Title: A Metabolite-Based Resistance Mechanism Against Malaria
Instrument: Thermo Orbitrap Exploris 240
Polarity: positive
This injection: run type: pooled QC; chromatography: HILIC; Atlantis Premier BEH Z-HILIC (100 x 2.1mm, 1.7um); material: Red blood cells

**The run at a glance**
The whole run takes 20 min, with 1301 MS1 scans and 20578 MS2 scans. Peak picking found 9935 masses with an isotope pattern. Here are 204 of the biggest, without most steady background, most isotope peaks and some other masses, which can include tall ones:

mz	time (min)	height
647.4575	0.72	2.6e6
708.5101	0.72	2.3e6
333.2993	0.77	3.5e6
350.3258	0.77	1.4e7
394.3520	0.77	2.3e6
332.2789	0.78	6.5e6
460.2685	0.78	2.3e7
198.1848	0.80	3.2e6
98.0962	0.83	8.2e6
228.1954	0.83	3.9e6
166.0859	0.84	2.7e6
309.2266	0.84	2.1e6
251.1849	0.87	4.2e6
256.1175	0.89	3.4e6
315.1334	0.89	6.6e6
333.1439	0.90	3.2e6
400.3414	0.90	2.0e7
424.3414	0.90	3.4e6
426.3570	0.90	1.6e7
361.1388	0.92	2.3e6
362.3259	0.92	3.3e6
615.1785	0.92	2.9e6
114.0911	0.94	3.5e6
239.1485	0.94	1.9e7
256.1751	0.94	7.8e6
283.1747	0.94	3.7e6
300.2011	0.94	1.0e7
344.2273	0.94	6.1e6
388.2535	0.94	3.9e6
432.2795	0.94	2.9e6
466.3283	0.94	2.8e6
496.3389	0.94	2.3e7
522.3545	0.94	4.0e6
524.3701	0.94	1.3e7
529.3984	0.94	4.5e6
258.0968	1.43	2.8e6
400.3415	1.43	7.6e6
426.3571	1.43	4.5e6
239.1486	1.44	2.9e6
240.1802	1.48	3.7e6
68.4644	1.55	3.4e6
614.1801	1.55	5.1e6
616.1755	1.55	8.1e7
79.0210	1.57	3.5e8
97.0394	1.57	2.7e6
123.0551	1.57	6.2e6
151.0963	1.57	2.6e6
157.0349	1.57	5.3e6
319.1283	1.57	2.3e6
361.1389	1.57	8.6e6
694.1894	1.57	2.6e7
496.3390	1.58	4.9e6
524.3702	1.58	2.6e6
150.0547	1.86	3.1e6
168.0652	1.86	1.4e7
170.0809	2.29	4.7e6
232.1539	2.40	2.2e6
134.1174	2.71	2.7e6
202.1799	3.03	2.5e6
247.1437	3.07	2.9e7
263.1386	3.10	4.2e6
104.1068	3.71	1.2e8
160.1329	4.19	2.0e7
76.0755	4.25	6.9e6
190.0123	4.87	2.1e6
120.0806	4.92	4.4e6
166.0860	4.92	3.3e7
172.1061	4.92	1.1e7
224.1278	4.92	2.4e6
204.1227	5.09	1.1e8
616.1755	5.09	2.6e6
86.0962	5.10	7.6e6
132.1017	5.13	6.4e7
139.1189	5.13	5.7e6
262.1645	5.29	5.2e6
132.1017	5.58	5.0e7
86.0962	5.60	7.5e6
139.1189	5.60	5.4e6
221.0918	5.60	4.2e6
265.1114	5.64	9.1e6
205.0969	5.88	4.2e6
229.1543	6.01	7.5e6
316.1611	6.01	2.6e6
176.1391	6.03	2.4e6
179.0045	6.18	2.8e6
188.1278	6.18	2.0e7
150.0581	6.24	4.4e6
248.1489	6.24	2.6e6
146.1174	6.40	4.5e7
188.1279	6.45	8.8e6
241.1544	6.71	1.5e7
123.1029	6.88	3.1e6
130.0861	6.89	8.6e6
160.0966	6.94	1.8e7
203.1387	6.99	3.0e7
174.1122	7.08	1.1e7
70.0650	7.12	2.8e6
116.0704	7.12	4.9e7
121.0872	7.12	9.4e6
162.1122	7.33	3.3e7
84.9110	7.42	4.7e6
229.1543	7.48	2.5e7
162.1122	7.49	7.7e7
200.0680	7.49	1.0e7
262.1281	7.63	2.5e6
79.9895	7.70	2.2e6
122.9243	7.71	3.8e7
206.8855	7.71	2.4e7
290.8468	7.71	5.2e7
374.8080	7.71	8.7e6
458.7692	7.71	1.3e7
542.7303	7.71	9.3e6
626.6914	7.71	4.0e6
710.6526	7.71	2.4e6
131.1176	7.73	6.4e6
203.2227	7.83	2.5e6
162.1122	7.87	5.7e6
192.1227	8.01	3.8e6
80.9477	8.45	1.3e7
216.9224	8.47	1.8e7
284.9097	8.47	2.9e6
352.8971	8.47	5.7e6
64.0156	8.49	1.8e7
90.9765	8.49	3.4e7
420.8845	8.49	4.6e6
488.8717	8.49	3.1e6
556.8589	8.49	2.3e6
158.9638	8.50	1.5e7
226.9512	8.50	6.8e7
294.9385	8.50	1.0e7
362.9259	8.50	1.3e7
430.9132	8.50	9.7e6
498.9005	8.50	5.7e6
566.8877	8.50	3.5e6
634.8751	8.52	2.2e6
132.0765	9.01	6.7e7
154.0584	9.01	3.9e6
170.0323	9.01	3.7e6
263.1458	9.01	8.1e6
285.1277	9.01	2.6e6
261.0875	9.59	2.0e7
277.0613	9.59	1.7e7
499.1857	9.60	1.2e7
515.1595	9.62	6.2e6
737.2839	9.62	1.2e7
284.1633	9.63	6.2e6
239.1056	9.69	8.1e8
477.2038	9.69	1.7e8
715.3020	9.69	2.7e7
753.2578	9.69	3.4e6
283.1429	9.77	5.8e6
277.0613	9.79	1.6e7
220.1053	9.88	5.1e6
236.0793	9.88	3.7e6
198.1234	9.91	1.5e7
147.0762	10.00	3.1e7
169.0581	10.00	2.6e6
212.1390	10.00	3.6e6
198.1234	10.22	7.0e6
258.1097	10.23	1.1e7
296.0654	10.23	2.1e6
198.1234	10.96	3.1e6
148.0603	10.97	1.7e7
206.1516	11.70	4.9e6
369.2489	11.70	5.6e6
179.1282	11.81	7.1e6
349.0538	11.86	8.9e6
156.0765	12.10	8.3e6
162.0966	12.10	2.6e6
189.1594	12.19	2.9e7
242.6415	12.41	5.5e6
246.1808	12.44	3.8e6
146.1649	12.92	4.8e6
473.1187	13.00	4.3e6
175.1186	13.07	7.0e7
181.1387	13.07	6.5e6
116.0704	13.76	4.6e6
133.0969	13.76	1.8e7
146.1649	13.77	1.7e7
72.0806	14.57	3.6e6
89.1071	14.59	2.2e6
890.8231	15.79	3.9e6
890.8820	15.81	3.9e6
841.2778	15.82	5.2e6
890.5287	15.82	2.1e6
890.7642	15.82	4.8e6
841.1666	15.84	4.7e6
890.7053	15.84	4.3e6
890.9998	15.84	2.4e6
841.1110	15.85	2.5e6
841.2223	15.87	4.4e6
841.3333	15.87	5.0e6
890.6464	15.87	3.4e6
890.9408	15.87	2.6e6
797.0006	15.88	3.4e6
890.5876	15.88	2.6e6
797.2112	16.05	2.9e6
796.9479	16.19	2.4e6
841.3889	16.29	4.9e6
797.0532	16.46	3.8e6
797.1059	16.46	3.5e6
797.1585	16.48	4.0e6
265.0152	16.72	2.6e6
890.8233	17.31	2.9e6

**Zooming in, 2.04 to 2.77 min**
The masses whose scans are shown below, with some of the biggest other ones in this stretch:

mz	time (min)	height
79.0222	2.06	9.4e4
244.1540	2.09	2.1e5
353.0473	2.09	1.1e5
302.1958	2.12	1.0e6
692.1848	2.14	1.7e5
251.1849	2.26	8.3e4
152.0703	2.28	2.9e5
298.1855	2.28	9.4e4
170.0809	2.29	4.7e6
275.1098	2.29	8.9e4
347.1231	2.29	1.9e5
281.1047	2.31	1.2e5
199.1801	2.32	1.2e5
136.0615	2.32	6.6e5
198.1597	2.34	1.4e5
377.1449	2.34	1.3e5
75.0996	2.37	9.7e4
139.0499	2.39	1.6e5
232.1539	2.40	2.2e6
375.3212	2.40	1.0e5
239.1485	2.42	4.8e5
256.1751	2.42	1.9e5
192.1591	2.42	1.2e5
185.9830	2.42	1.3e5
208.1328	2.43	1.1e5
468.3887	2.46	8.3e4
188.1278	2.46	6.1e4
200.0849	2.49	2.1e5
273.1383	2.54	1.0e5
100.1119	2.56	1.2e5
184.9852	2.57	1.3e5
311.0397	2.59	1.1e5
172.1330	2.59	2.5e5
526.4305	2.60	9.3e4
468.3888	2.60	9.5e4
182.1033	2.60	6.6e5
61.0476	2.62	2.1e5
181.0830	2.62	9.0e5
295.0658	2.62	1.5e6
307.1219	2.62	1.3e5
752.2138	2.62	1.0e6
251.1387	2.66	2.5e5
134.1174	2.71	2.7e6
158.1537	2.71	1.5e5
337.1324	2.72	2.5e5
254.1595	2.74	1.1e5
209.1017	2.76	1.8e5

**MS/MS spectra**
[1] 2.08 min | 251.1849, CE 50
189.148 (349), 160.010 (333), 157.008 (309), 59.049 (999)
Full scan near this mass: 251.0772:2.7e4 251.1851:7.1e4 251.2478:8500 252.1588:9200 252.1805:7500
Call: Ion formula C12H27O5+; adduct and structure open. Confidence 0.94.
Chance of each structure for C12H26O5 [M+H]+:
- Tetrapropylene glycol, CC(O)COC(C)COC(C)COC(C)CO (0.37)
- not listed (0.63)
Peak formulas, by exact mass:
- 59.049 = C3H7O+
- 189.148 = C10H21O3+ loss of C2H6O2

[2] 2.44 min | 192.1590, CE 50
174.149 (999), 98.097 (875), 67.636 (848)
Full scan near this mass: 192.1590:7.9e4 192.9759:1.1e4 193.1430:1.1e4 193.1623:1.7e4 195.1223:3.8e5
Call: Tentatively Triisopropanolamine, CC(O)CN(CC(C)O)CC(C)O or a related isomer (C9H21NO3, [M+H]+). Confidence 0.60.
Chance of each structure for C9H21NO3 [M+H]+:
- Triisopropanolamine, CC(O)CN(CC(C)O)CC(C)O (0.21)
- not listed (0.79)
Peak formulas, by exact mass:
- 98.097 = C6H12N+
- 174.149 = C9H20NO2+ loss of H2O

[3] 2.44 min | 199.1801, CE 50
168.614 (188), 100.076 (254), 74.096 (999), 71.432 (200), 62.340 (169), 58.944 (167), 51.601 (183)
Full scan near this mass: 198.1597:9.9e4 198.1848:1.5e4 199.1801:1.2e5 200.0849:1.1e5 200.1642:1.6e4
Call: C11H23N2O+; most likely C11H22N2O as [M+H]+. No structure assigned. Confidence 0.91. Likely class: Organic carbonic acids and derivatives.
Chance of each structure for C11H22N2O [M+H]+:
- 3-cyclohexyl-1,1-diethylurea, CCN(CC)C(=O)NC1CCCCC1 (0.44)
- not listed (0.56)
Peak formulas, by exact mass:
- 74.096 = C4H12N+
- 100.076 = C5H10NO+ loss of C6H13N

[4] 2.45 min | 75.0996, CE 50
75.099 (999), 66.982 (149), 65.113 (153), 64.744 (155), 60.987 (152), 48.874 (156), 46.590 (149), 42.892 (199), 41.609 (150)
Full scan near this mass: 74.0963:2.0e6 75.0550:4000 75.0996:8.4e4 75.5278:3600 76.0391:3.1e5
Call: Ion formula C4H12N+; adduct and structure open. What was isolated is the M+1 isotope of that ion.

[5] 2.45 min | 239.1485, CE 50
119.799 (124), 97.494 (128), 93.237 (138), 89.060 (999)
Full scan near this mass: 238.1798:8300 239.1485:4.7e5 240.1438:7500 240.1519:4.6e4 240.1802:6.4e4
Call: Tentatively pentaethylene glycol, OCCOCCOCCOCCOCCO (C10H22O6, [M+H]+). A better scan would help confirm this. Confidence 0.61.
Chance of each structure for C10H22O6 [M+H]+:
- pentaethylene glycol, OCCOCCOCCOCCOCCO (0.61)
- not listed (0.39)
Peak formulas, by exact mass:
- 89.060 = C4H9O2+

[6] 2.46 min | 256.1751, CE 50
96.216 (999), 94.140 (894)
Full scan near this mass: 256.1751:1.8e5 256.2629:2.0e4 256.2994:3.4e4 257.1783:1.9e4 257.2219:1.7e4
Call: Ion formula C10H26NO6+; adduct and structure open. This ion alone may not settle the call. Much of the strong signal is not assigned to this ion.

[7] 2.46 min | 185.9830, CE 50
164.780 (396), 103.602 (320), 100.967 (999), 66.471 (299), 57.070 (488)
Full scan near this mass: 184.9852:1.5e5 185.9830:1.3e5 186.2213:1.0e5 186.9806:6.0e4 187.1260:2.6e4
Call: Likely inorganic or metal-containing ion. A better scan would help confirm this. Confidence 0.78. The spectrum may be mixed.

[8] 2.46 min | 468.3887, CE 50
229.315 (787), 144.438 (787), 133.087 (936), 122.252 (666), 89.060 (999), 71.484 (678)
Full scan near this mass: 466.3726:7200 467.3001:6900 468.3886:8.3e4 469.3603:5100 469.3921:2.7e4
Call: Tentative composition C24H54NO7+. A better scan would help confirm this. Much of the strong signal is not assigned to this ion.

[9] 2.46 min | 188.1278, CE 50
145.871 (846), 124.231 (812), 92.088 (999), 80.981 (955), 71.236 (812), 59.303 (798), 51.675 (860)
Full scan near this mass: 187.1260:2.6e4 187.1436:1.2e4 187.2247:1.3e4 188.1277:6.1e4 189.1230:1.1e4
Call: Tentative composition C9H18NO3+. Much of the strong signal is not assigned to this ion.

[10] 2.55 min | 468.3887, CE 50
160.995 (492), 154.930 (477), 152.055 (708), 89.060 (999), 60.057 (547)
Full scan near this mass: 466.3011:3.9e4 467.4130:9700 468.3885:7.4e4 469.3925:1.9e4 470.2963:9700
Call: Tentative composition C24H54NO7+. A better scan would help confirm this. Confidence 0.69.
Peak formulas, by exact mass:
- 152.055 = C4H10NO5+

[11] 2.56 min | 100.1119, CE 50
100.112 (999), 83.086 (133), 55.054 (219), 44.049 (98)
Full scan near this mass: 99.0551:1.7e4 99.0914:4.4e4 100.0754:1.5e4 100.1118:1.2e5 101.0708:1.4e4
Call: C6H14N+; most likely C6H13N as [M+H]+. No structure assigned. Confidence 0.88.
Chance of each structure for C6H13N [M+H]+:
- Cyclohexylamine, NC1CCCCC1 (0.16)
- CC1CCCCN1 (0.07)
- not listed (0.77)
Peak formulas, by exact mass:
- 44.049 = C2H6N+ loss of C4H8
- 55.054 = C4H7+ loss of C2H7N
- 83.086 = C6H11+ loss of NH3
- 100.112 = C6H14N+ (precursor)

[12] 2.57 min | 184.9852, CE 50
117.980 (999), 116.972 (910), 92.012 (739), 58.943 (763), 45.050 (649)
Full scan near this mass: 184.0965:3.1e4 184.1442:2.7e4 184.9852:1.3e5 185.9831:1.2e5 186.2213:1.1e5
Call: Likely inorganic or metal-containing ion. Confidence 0.65.

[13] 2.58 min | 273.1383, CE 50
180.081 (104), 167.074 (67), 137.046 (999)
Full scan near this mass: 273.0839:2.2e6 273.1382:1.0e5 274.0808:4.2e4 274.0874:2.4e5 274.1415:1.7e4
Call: Ion formula C19H17N2+; adduct and structure open. A better scan would help confirm this. Much of the strong signal is not assigned to this ion. The spectrum may be mixed.

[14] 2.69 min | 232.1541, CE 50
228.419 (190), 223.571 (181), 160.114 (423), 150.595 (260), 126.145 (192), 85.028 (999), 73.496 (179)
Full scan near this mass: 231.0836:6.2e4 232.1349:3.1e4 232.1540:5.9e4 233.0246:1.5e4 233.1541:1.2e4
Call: Ion formula C11H22NO4+; adduct and structure open. Much of the strong signal is not assigned to this ion.

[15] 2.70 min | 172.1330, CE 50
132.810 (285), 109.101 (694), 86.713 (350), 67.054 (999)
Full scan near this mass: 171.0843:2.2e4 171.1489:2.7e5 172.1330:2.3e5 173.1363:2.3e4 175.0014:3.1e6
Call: Ion formula C9H18NO2+; adduct and structure open. Confidence 1.00.
Peak formulas, by exact mass:
- 67.054 = C5H7+
- 109.101 = C8H13+ loss of CH5NO2

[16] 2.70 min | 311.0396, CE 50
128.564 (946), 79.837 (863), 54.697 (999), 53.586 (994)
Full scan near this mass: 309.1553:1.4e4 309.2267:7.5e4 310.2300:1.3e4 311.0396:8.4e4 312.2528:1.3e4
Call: Tentative composition C10H8KN8O2+. This ion alone may not settle the call. Much of the strong signal is not assigned to this ion.

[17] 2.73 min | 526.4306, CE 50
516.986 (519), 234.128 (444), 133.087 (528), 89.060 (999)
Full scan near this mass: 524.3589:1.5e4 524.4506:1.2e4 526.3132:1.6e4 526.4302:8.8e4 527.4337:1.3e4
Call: Tentative composition C27H60NO8+. A better scan would help confirm this. Confidence 0.69.

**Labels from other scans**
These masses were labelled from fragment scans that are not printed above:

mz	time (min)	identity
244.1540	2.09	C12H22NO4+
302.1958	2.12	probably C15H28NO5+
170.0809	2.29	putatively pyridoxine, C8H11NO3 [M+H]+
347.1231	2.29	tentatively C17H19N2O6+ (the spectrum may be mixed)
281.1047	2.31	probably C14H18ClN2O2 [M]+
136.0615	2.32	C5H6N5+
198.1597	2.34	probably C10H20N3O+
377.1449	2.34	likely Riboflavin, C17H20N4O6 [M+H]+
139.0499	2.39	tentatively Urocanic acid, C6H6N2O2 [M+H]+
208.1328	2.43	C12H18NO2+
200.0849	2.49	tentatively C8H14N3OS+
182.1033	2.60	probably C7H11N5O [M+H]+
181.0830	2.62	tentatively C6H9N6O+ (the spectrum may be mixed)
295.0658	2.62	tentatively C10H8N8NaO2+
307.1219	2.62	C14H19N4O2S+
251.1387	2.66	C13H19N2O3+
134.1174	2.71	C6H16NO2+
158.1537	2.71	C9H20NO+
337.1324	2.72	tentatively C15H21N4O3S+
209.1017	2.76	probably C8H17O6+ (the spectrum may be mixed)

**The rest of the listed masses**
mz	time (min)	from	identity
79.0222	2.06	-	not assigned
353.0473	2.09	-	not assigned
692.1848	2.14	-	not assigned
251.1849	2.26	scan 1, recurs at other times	C12H27O5+ (perhaps background, or a peak's tail)
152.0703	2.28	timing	probably [M+H-H2O]+ of the molecule that gives 170.0809 (putatively pyridoxine)
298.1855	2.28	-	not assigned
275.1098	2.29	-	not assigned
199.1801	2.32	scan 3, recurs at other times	probably C11H22N2O [M+H]+ (perhaps background, or a peak's tail)
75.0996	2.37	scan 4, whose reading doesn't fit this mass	not assigned
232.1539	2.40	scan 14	probably C11H22NO4+ (the spectrum may be mixed)
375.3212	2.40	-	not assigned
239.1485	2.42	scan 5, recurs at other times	tentatively pentaethylene glycol, C10H22O6 [M+H]+, usually a lab contaminant (perhaps background, or a peak's tail)
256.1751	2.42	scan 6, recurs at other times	probably C10H26NO6+ (the spectrum may be mixed) (perhaps background, or a peak's tail)
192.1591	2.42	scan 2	tentatively Triisopropanolamine or an isomer, C9H21NO3 [M+H]+, usually a lab contaminant
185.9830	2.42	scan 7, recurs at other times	probably an inorganic or metal-containing ion (perhaps background, or a peak's tail)
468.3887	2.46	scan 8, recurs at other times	tentatively C24H54NO7+ (the spectrum may be mixed) (perhaps background, or a peak's tail)
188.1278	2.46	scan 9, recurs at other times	tentatively C9H18NO3+ (the spectrum may be mixed) (perhaps background, or a peak's tail)
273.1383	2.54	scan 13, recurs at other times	probably C19H17N2+ (the spectrum may be mixed) (perhaps background, or a peak's tail)
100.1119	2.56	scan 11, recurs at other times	probably C6H13N [M+H]+ (perhaps background, or a peak's tail)
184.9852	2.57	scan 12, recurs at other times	probably an inorganic or metal-containing ion (perhaps background, or a peak's tail)
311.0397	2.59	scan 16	tentatively C10H8KN8O2+ (the spectrum may be mixed)
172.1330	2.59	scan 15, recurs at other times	C9H18NO2+ (perhaps background, or a peak's tail)
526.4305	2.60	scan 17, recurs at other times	tentatively C27H60NO8+ (perhaps background, or a peak's tail)
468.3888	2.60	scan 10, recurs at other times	tentatively C24H54NO7+ (perhaps background, or a peak's tail)
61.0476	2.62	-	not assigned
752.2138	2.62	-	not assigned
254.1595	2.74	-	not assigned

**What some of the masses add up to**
- At 2.29 min, 2 masses probably come from one molecule, putatively pyridoxine (C8H11NO3): 170.0809 [M+H]+ and 152.0703 [M+H-H2O]+.